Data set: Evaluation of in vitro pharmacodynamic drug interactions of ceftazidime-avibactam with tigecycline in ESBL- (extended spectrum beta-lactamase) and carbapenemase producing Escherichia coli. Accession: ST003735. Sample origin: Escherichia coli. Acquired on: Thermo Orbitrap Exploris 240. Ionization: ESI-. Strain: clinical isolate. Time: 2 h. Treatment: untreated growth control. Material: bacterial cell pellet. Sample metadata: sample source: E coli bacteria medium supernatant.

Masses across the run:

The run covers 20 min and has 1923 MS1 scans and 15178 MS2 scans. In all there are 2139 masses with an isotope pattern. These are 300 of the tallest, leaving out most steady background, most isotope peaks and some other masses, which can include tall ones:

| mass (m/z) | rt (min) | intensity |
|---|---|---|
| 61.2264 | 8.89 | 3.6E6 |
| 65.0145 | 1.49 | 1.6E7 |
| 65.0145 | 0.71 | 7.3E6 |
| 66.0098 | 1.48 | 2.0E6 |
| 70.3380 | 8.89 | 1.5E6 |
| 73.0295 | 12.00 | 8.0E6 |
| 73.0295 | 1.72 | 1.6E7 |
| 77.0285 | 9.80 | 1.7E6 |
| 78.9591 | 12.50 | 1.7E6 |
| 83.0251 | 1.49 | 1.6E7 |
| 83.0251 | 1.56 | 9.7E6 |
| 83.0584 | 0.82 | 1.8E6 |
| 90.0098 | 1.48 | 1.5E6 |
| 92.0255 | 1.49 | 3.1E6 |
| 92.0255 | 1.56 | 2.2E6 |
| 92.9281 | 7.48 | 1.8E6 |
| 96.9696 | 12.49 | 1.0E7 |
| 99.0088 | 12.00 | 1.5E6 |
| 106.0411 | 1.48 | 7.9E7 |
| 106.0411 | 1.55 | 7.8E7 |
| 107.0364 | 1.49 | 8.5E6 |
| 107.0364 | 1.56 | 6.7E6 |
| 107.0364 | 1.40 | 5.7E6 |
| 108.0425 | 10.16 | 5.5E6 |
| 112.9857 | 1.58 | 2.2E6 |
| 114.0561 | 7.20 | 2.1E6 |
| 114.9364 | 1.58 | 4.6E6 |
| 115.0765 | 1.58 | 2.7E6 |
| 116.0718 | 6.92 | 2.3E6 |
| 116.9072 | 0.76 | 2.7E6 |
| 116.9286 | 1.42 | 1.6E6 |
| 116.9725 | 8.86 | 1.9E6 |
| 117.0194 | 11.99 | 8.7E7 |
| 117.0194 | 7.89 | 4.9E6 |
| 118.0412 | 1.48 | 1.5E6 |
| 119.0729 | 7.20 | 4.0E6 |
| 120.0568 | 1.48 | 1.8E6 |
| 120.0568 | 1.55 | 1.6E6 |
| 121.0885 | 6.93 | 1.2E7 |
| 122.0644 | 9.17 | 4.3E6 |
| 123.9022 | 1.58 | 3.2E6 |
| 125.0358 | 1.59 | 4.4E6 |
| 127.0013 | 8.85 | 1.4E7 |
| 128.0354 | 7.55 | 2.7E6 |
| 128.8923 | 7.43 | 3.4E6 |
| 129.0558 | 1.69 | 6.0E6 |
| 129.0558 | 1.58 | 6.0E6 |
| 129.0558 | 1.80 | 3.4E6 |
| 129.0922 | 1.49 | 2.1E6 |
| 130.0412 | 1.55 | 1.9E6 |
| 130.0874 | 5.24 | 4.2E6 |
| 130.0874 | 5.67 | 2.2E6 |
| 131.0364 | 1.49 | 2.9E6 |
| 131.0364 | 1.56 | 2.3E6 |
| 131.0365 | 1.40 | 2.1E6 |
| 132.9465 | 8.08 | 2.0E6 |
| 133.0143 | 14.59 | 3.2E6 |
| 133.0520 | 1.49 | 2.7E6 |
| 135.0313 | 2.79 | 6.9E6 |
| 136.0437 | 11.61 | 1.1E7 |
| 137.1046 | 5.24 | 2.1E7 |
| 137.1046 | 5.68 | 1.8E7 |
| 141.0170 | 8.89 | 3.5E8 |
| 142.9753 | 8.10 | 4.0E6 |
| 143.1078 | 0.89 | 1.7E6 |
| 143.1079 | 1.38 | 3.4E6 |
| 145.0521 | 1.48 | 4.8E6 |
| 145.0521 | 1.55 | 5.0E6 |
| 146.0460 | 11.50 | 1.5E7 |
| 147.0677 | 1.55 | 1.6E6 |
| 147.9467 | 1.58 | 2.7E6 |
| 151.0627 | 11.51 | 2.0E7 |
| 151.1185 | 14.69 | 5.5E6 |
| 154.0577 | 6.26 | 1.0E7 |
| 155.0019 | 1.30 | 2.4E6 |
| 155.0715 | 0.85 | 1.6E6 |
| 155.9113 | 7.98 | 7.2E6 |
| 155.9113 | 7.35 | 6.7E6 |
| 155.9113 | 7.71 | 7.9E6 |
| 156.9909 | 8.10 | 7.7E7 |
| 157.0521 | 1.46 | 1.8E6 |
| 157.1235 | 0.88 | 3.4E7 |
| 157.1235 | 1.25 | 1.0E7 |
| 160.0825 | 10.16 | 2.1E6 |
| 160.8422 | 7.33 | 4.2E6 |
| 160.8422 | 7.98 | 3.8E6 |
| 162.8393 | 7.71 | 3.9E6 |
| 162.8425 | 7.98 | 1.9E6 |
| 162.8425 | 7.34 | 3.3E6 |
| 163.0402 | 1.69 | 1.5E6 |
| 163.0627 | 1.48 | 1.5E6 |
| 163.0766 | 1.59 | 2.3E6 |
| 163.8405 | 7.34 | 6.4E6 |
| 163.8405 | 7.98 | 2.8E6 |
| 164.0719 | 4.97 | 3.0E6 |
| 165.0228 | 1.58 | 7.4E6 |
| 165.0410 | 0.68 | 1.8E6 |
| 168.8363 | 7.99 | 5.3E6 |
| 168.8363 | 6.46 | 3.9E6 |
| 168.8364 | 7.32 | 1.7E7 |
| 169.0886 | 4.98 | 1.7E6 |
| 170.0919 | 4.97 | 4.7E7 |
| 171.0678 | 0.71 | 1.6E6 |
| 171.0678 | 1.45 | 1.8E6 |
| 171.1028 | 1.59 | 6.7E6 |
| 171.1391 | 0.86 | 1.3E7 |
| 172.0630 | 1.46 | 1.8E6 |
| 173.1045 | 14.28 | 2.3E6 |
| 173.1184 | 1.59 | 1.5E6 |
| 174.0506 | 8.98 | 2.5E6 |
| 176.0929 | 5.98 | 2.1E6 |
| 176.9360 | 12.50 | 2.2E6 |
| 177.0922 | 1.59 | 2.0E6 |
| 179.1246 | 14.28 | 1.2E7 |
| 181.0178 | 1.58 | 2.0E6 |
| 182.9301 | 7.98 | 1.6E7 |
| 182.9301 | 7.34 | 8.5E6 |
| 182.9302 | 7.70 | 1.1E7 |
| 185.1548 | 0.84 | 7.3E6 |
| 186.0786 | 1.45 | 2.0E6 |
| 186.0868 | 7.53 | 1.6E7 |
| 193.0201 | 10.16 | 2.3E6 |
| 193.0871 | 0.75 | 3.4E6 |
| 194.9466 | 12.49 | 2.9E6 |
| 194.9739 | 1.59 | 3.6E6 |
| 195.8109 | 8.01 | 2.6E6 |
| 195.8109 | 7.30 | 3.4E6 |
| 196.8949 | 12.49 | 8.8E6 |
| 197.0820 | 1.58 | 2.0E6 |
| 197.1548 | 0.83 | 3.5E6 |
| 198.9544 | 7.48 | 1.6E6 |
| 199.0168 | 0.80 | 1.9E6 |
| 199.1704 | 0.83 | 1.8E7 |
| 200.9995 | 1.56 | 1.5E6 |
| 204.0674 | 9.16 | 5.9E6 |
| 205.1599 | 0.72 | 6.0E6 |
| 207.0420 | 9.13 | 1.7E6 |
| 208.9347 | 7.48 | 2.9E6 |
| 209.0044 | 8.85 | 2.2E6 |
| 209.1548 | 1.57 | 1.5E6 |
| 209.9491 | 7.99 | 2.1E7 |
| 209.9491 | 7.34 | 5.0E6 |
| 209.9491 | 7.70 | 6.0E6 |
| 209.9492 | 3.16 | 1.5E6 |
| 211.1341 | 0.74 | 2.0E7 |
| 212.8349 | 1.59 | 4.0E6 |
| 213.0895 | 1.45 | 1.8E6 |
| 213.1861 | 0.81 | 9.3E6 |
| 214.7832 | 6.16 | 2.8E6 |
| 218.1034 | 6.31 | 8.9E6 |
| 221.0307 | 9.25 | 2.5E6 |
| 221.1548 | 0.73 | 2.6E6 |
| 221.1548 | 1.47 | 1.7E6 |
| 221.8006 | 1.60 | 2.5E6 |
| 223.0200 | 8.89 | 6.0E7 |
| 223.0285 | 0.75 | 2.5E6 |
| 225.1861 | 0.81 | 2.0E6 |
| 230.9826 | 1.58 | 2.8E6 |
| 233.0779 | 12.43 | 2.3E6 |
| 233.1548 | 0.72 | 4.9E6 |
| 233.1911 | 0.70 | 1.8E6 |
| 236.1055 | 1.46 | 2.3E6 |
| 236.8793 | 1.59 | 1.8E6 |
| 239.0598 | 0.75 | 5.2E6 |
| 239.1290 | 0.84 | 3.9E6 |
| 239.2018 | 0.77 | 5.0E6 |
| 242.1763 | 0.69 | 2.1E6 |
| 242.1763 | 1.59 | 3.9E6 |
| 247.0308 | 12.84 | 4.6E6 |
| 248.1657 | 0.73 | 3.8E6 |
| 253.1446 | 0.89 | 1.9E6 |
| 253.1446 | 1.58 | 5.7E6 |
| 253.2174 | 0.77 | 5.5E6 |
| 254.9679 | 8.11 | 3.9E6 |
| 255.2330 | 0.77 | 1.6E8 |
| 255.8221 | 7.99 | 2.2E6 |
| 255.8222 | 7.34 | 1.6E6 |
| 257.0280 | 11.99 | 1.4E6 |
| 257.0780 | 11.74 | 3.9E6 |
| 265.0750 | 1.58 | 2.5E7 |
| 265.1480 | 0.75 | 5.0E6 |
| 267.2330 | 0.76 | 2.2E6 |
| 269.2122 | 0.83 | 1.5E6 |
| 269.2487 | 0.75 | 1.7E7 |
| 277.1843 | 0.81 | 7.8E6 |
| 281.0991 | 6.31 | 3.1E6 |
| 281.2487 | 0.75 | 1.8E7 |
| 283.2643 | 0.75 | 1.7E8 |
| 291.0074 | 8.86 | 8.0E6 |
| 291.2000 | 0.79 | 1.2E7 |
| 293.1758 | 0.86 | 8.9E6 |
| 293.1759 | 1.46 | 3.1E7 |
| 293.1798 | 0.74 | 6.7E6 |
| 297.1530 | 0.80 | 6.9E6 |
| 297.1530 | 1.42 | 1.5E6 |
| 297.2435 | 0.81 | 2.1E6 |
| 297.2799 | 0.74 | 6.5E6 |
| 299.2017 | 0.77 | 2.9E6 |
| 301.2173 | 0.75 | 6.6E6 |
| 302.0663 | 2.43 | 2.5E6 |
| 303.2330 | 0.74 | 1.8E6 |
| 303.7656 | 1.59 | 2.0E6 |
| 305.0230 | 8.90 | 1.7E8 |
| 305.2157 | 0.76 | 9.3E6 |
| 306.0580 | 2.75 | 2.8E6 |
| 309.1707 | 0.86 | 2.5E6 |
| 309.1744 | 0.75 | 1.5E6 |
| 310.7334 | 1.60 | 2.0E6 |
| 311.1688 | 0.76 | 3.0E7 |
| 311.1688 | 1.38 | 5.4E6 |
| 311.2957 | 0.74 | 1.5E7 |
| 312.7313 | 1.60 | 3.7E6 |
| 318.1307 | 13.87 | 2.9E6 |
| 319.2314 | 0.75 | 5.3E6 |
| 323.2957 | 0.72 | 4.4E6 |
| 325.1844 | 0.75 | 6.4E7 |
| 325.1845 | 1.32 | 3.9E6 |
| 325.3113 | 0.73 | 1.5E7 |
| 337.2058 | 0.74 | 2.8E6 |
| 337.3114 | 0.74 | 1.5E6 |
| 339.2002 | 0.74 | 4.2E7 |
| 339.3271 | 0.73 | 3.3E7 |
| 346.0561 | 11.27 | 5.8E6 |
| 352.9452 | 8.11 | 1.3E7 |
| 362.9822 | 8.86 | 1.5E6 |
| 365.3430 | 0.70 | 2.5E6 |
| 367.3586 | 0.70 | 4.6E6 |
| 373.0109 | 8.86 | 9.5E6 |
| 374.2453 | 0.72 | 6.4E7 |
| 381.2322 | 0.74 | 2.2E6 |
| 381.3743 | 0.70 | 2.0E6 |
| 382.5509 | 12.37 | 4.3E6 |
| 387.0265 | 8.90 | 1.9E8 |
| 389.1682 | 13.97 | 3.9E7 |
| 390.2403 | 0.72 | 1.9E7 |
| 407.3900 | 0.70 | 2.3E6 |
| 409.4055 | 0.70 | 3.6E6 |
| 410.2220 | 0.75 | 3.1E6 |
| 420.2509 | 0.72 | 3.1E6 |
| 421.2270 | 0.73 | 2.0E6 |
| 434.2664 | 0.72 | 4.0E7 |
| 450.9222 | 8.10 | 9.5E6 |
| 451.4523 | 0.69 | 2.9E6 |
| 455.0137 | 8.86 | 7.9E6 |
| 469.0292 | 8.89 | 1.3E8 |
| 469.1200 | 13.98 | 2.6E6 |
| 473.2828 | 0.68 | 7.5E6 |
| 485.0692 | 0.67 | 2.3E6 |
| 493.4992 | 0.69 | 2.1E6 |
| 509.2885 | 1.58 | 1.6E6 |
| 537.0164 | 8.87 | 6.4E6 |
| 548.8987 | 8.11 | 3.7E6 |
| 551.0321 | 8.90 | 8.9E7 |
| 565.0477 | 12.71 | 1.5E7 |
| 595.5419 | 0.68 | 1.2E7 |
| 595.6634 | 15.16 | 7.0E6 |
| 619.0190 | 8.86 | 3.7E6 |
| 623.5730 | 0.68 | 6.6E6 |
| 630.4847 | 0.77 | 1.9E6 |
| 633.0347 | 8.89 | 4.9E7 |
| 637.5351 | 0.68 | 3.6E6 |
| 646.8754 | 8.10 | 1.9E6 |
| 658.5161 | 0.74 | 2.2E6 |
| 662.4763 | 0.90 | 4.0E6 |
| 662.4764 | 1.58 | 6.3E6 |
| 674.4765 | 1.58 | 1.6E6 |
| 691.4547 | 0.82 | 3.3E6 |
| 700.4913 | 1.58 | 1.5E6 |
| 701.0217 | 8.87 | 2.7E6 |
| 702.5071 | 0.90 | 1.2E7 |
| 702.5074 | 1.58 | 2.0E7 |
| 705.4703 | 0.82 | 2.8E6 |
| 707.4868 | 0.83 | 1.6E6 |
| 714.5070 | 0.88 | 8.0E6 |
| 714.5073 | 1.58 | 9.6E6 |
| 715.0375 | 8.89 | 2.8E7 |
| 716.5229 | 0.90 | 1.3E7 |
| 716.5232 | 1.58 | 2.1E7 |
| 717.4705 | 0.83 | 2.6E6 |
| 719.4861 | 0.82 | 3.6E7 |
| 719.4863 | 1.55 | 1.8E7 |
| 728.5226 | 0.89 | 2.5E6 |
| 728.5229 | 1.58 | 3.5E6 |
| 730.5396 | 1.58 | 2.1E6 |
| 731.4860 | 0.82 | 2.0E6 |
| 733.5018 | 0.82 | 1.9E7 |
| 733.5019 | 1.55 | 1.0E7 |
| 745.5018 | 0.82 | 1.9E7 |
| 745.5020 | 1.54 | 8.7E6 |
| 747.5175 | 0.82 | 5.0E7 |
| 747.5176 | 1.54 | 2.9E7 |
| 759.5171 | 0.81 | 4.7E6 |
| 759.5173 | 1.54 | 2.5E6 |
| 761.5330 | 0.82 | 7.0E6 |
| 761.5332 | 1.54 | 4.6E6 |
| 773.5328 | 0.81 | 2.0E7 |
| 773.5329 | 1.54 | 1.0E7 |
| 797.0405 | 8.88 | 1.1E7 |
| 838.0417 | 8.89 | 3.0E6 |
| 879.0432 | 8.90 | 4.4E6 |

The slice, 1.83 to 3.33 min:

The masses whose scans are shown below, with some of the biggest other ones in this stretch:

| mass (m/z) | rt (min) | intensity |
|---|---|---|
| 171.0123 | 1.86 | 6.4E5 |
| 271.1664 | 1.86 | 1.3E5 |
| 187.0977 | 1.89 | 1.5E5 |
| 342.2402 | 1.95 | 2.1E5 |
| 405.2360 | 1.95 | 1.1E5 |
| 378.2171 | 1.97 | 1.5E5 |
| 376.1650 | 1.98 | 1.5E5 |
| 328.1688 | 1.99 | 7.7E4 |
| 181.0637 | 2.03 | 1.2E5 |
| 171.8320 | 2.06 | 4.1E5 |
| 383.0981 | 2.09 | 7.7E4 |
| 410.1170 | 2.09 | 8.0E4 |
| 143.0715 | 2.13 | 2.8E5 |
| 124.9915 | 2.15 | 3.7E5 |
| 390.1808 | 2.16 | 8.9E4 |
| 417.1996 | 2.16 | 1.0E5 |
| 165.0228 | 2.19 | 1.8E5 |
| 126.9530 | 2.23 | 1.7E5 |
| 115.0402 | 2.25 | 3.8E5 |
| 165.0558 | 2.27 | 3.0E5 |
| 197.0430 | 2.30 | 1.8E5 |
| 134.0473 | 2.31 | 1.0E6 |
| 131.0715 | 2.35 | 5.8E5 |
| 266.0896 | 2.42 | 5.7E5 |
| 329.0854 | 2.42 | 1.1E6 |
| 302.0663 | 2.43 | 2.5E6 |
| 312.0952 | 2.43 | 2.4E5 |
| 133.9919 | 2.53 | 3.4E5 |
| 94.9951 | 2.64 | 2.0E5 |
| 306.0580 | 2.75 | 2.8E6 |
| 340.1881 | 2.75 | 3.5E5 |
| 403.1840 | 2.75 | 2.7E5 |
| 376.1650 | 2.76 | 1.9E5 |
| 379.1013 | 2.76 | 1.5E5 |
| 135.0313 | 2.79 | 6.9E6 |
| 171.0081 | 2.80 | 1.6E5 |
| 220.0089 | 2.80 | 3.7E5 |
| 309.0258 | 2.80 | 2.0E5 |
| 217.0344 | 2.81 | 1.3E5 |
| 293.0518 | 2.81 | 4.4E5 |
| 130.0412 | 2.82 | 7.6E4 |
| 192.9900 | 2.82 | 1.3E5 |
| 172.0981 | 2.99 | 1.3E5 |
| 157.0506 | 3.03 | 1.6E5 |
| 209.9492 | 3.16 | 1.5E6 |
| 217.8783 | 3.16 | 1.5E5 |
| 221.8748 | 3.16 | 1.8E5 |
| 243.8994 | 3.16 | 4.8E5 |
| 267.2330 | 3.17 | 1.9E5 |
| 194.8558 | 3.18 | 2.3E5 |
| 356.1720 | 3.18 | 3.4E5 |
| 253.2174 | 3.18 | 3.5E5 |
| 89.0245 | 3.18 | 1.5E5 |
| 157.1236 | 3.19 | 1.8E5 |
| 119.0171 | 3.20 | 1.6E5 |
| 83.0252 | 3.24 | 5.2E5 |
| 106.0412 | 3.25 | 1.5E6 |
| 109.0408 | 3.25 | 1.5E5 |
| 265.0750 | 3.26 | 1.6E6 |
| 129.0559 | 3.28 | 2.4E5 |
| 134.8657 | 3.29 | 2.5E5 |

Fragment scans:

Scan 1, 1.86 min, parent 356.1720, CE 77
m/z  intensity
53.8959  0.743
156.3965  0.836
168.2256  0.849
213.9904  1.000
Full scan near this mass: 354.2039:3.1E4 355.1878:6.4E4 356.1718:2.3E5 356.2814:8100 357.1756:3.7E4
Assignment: Best ion formula, uncertain: C17H26NO7-. This ion alone may not settle the call. Some main peaks are unassigned, so the spectrum may be mixed.

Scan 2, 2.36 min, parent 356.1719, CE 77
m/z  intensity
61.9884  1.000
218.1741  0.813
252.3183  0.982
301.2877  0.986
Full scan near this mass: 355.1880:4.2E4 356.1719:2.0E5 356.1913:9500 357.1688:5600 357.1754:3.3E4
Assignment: Best ion formula, uncertain: C17H26NO7-. This scan alone may not settle the call. Some main peaks are unassigned, so the spectrum may be mixed.

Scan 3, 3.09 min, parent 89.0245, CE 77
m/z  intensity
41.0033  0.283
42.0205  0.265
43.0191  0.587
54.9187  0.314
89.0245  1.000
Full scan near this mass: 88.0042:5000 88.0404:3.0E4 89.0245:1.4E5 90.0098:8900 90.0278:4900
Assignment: Composition C3H5O3-; not identified further. (p = 1.00).
Annotated peaks:
- 89.0245: precursor
- 43.0191: C2H3O- loss of CH2O2
- 41.0033: C2HO- loss of CH4O2

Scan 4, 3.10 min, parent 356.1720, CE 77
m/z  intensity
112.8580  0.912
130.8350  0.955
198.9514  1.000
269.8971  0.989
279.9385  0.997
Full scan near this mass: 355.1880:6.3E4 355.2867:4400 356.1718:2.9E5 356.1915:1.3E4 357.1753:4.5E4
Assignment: Best ion formula, uncertain: C17H26NO7-. This scan alone may not settle the call. Some main peaks are unassigned, so the spectrum may be mixed.

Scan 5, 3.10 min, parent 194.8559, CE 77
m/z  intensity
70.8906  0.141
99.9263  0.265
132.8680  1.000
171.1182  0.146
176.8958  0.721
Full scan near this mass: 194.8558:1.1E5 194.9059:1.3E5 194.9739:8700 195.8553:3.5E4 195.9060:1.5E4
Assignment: Reads as inorganic or metal-containing ion. This scan alone may not settle the call. (p = 0.78) The spectrum may be mixed.

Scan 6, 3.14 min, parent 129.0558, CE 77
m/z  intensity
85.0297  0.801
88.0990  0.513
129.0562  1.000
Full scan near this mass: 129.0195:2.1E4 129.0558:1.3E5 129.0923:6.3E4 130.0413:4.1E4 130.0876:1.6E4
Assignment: Likely formula C6H10O3 ([M-H]-, ion C6H9O3-). This scan alone may not settle the call. (p = 0.84).
Candidates for C6H10O3 [M-H]-, with the chance of each:
- 6-Oxohexanoic acid, O=CCCCCC(=O)O, p=0.25
- 4-keto-n-caproic acid, CCC(=O)CCC(=O)O, p=0.11
- 4,5-dihydroxyhex-5-enal, C=C(O)C(O)CCC=O, p=0.04
- other, p=0.60
Annotated peaks:
- 129.0562: precursor
- 85.0297: C4H5O2- loss of C2H4O

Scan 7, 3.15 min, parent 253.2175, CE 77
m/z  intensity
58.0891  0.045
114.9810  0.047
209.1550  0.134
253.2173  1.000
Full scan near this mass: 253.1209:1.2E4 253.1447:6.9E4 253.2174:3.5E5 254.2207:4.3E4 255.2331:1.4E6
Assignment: Composition C16H29O2-; not identified further. May be an in-source fragment. (p = 1.00).
Annotated peaks:
- 253.2173: precursor
- 209.1550: C13H21O2- loss of C3H8

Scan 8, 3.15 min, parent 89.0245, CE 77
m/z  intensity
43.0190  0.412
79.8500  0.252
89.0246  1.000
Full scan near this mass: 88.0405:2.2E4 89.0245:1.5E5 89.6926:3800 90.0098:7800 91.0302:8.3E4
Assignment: Composition C3H5O3-; not identified further. This scan alone may not settle the call. (p = 0.98).
Annotated peaks:
- 89.0246: precursor
- 43.0190: C2H3O- loss of CH2O2

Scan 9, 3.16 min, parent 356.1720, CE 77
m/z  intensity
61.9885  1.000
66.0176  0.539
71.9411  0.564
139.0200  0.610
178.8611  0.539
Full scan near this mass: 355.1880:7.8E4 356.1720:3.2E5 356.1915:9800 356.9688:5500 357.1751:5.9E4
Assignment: Best ion formula, uncertain: C17H26NO7-. This scan alone may not settle the call. Some main peaks are unassigned, so the spectrum may be mixed.

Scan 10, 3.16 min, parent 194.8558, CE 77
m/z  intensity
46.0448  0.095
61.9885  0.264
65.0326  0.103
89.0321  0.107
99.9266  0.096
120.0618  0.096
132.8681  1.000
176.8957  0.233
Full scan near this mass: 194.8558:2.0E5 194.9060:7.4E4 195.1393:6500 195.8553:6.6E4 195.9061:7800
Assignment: Reads as inorganic or metal-containing ion. (p = 0.80)

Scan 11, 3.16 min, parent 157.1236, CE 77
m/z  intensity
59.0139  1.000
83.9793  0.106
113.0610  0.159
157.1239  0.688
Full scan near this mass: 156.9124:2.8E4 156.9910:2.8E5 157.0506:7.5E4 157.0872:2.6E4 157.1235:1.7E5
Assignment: Likely formula C9H18O2 ([M-H]-, ion C9H17O2-). (p = 0.98).
Annotated peaks:
- 157.1239: precursor
- 113.0610: C6H9O2- loss of C3H8
- 59.0139: C2H3O2- loss of C7H14

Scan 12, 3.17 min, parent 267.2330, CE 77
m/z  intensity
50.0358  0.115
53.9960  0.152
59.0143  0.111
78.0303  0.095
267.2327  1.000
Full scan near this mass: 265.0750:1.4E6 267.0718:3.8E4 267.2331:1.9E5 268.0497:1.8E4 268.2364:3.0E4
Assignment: Composition C17H31O2-; not identified further. This scan alone may not settle the call.

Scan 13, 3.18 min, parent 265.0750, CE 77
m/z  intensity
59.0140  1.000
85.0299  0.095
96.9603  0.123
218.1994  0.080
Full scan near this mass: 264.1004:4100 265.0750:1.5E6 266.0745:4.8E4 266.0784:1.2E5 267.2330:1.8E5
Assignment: Likely formula C10H18O6S ([M-H]-, ion C10H17O6S-). This scan alone may not settle the call. (p = 0.74).
Annotated peaks:
- 96.9603: HO4S-
- 85.0299: C4H5O2-
- 59.0140: C2H3O2-

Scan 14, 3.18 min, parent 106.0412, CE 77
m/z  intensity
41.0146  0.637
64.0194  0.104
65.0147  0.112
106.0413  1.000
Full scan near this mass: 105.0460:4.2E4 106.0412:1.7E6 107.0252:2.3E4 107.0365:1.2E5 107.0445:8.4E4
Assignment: Likely formula C5H5N3 ([M-H]-, ion C5H4N3-). (p = 0.90).
Candidates for C5H5N3 [M-H]-, with the chance of each:
- 5-ethynyl-1H-imidazol-2-amine, C#Cc1cnc(N)[nH]1, p=0.11
- CC(CC#N)=NC#N (in silico), p=0.04
- other, p=0.85
Annotated peaks:
- 106.0413: precursor
- 65.0147: C3HN2- loss of C2H3N
- 64.0194: C4H2N- loss of CH2N2

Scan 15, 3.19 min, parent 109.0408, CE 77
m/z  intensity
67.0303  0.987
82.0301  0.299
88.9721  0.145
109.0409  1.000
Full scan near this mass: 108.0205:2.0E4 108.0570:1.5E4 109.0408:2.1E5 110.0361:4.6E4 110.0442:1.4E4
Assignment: Likely formula C5H6N2O ([M-H]-, ion C5H5N2O-). (p = 0.99).
Candidates for C5H6N2O [M-H]-, with the chance of each:
- 1-Acetylimidazole, CC(=O)n1ccnc1, p=0.36
- N-(1-cyanoethenyl)acetamide, C=C(C#N)NC(C)=O, p=0.06
- other, p=0.58
Annotated peaks:
- 109.0409: precursor
- 82.0301: C4H4NO- loss of HCN
- 67.0303: C3H3N2- loss of C2H2O

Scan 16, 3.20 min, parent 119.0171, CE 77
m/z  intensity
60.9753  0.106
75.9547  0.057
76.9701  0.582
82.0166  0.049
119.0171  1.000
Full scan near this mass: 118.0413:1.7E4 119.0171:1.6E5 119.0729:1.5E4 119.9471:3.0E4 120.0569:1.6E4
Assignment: Best ion formula, uncertain: C4H7O2S-. (p = 0.88).
Annotated peaks:
- 119.0171: precursor
- 76.9701: CHO2S- loss of C3H6
- 60.9753: CHOS- loss of C3H6O

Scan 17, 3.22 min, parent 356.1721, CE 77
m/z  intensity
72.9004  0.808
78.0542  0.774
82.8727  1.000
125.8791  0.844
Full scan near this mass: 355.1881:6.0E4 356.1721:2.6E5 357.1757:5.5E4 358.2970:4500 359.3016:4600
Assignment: Best ion formula, uncertain: C17H26NO7-. This scan alone may not settle the call. Some main peaks are unassigned, so the spectrum may be mixed.

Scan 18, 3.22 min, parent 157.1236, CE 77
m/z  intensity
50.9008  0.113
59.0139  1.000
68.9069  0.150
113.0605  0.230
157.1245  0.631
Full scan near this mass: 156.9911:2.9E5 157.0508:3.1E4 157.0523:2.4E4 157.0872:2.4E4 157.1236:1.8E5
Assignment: Likely formula C9H18O2 ([M-H]-, ion C9H17O2-). (p = 0.87) The spectrum may be mixed.
Candidates for C9H18O2 [M-H]-, with the chance of each:
- Heptyl acetate, CCCCCCCOC(C)=O, p=0.28
- other, p=0.72
Annotated peaks:
- 157.1245: precursor
- 113.0605: C6H9O2- loss of C3H8
- 59.0139: C2H3O2- loss of C7H14

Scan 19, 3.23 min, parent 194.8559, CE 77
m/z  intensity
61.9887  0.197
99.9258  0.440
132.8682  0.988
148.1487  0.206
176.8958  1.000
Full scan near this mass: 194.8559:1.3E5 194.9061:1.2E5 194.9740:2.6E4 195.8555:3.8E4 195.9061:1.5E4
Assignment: Reads as inorganic or metal-containing ion. (p = 0.80) The spectrum may be mixed.

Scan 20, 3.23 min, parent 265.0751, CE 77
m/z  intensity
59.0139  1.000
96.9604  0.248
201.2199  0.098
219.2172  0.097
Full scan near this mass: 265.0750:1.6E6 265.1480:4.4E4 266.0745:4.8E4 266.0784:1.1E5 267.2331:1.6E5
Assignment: Best ion formula, uncertain: C10H17O6S-. (p = 0.89).
Annotated peaks:
- 96.9604: HO4S-
- 59.0139: C2H3O2-

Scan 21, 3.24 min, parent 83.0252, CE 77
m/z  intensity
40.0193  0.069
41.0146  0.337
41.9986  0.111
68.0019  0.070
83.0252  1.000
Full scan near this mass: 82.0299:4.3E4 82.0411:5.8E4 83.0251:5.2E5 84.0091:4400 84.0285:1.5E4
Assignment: Composition C3H3N2O-; not identified further. (p = 1.00).
Annotated peaks:
- 83.0252: precursor
- 68.0019: C2N2O-•
- 41.9986: CNO- loss of C2H3N
- 40.0193: C2H2N- loss of HNCO

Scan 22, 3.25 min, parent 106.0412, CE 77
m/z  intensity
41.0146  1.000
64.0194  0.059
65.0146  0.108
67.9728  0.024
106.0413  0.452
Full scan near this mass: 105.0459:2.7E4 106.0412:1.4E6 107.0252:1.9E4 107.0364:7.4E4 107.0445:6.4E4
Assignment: Likely formula C5H5N3 ([M-H]-, ion C5H4N3-). (p = 0.90).
Candidates for C5H5N3 [M-H]-, with the chance of each:
- 5-ethynyl-1H-imidazol-2-amine, C#Cc1cnc(N)[nH]1, p=0.11
- CC(CC#N)=NC#N (in silico), p=0.04
- other, p=0.85
Annotated peaks:
- 106.0413: precursor
- 65.0146: C3HN2- loss of C2H3N
- 64.0194: C4H2N- loss of CH2N2

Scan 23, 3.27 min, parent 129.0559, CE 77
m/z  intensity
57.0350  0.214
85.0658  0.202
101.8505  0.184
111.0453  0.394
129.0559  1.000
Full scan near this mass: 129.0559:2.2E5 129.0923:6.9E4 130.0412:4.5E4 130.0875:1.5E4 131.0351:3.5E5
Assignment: Likely formula C6H10O3 ([M-H]-, ion C6H9O3-). (p = 0.90).
Candidates for C6H10O3 [M-H]-, with the chance of each:
- 6-Oxohexanoic acid, O=CCCCCC(=O)O, p=0.37
- 4-keto-n-caproic acid, CCC(=O)CCC(=O)O, p=0.14
- 2-hydroxy-2-methylpentanedial, CC(O)(C=O)CCC=O, p=0.09
- other, p=0.40
Annotated peaks:
- 129.0559: precursor
- 111.0453: C6H7O2- loss of H2O
- 85.0658: C5H9O- loss of CO2
- 57.0350: C3H5O- loss of C3H4O2

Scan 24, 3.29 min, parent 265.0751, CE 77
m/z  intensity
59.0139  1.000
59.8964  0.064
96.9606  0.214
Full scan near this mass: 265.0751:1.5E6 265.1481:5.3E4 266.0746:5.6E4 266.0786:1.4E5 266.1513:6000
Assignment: Best ion formula, uncertain: C10H17O6S-. (p = 0.89).
Annotated peaks:
- 96.9606: HO4S-
- 59.0139: C2H3O2-

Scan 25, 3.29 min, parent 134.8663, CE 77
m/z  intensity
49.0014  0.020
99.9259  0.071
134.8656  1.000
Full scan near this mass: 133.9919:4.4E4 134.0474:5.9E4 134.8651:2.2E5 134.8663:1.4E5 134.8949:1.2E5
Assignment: Reads as inorganic or metal-containing ion. This scan alone may not settle the call. (p = 0.78) The spectrum may be mixed.

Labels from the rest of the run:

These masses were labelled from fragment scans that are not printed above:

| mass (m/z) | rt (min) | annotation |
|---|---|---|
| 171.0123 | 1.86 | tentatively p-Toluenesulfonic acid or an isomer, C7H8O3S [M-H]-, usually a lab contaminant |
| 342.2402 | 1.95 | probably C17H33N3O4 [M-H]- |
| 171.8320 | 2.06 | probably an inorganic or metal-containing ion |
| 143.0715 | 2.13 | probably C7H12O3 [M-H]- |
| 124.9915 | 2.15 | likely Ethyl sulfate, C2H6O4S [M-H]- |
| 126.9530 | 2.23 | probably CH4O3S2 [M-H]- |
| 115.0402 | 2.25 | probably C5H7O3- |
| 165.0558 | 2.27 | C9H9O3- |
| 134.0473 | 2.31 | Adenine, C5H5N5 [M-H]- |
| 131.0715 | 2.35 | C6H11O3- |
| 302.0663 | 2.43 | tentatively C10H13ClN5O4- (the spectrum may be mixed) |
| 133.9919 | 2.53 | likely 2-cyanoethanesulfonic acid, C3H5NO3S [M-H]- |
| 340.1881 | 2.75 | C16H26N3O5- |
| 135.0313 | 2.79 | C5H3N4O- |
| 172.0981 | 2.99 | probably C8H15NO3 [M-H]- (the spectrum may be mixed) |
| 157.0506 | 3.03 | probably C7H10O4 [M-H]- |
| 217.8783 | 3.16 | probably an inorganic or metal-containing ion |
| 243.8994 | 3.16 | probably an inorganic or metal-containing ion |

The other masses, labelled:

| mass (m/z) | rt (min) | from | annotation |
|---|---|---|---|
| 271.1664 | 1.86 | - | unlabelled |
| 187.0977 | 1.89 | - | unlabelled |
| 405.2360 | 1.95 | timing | probably [M+NO3]- of the molecule that gives 342.2402 (C17H33N3O4) |
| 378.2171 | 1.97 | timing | probably [M+Cl]- of the molecule that gives 342.2402 (C17H33N3O4) |
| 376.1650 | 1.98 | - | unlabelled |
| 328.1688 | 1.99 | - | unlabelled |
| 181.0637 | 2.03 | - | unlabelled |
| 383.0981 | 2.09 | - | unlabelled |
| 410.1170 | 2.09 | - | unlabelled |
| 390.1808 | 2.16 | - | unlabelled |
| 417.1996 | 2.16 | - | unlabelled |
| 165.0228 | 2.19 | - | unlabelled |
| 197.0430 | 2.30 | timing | probably [M+NO3]- of the molecule that gives 134.0473 (Adenine) |
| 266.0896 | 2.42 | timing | probably [M-H]- of the molecule that gives 302.0663 (tentatively C10H13N5O4) |
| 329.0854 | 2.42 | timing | probably [M+NO3]- of the molecule that gives 302.0663 (tentatively C10H13N5O4) |
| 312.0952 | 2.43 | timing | probably [M+HCOO]- of the molecule that gives 302.0663 (tentatively C10H13N5O4) |
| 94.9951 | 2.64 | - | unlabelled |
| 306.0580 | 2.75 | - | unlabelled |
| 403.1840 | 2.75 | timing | probably [M+NO3]- of the molecule that gives 340.1881 (C16H27N3O5) |
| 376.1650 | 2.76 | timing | probably [M+Cl]- of the molecule that gives 340.1881 (C16H27N3O5) |
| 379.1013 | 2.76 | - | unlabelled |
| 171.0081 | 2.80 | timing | probably [M+Cl]- of the molecule that gives 135.0313 (C5H4N4O) |
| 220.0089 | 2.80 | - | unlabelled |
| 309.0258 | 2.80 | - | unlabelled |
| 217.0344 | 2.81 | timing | probably [M-H+CH3COONa]- of the molecule that gives 135.0313 (C5H4N4O) |
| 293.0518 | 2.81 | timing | probably [2M+Na-2H]- of the molecule that gives 135.0313 (C5H4N4O) |
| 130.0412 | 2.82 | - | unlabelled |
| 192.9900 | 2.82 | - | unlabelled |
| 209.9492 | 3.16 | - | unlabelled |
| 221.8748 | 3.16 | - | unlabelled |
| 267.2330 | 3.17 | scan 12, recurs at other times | probably C17H31O2- (perhaps background, or a peak's tail) |
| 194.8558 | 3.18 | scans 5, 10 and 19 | probably an inorganic or metal-containing ion |
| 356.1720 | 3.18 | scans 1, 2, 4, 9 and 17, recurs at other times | tentatively C17H26NO7- (the spectrum may be mixed) (perhaps background, or a peak's tail) |
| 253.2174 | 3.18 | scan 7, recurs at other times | C16H29O2- (perhaps background, or a peak's tail) |
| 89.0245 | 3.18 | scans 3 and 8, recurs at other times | C3H5O3- (perhaps background, or a peak's tail) |
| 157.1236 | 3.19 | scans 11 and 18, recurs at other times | probably C9H18O2 [M-H]- (perhaps background, or a peak's tail) |
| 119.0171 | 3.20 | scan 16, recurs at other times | tentatively C4H7O2S- (perhaps background, or a peak's tail) |
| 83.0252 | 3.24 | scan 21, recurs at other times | C3H3N2O- (perhaps background, or a peak's tail) |
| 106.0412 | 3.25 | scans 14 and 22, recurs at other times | probably C5H5N3 [M-H]- (perhaps background, or a peak's tail) |
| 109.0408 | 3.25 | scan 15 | probably C5H6N2O [M-H]- |
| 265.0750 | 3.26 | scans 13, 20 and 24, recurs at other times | probably C10H18O6S [M-H]- (perhaps background, or a peak's tail) |
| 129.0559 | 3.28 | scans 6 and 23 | probably C6H10O3 [M-H]- |
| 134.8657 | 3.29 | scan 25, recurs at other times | probably an inorganic or metal-containing ion (perhaps background, or a peak's tail) |

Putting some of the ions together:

- At 1.95 min, 3 masses probably come from one molecule, C17H33N3O4: 342.2402 [M-H]-, 378.2171 [M+Cl]- and 405.2360 [M+NO3]-.
- At 2.31 min, 2 masses probably come from one molecule, Adenine (C5H5N5): 134.0473 [M-H]- and 197.0430 [M+NO3]-.
- At 2.43 min, 4 masses probably come from one molecule, C10H13N5O4: 302.0663 [M+Cl]-, 266.0896 [M-H]-, 312.0952 [M+HCOO]- and 329.0854 [M+NO3]-.
- At 2.75 min, 3 masses probably come from one molecule, C16H27N3O5: 340.1881 [M-H]-, 376.1650 [M+Cl]- and 403.1840 [M+NO3]-.
- At 2.79 min, 4 masses probably come from one molecule, C5H4N4O: 135.0313 [M-H]-, 171.0081 [M+Cl]-, 217.0344 [M-H+CH3COONa]- and 293.0518 [2M+Na-2H]-.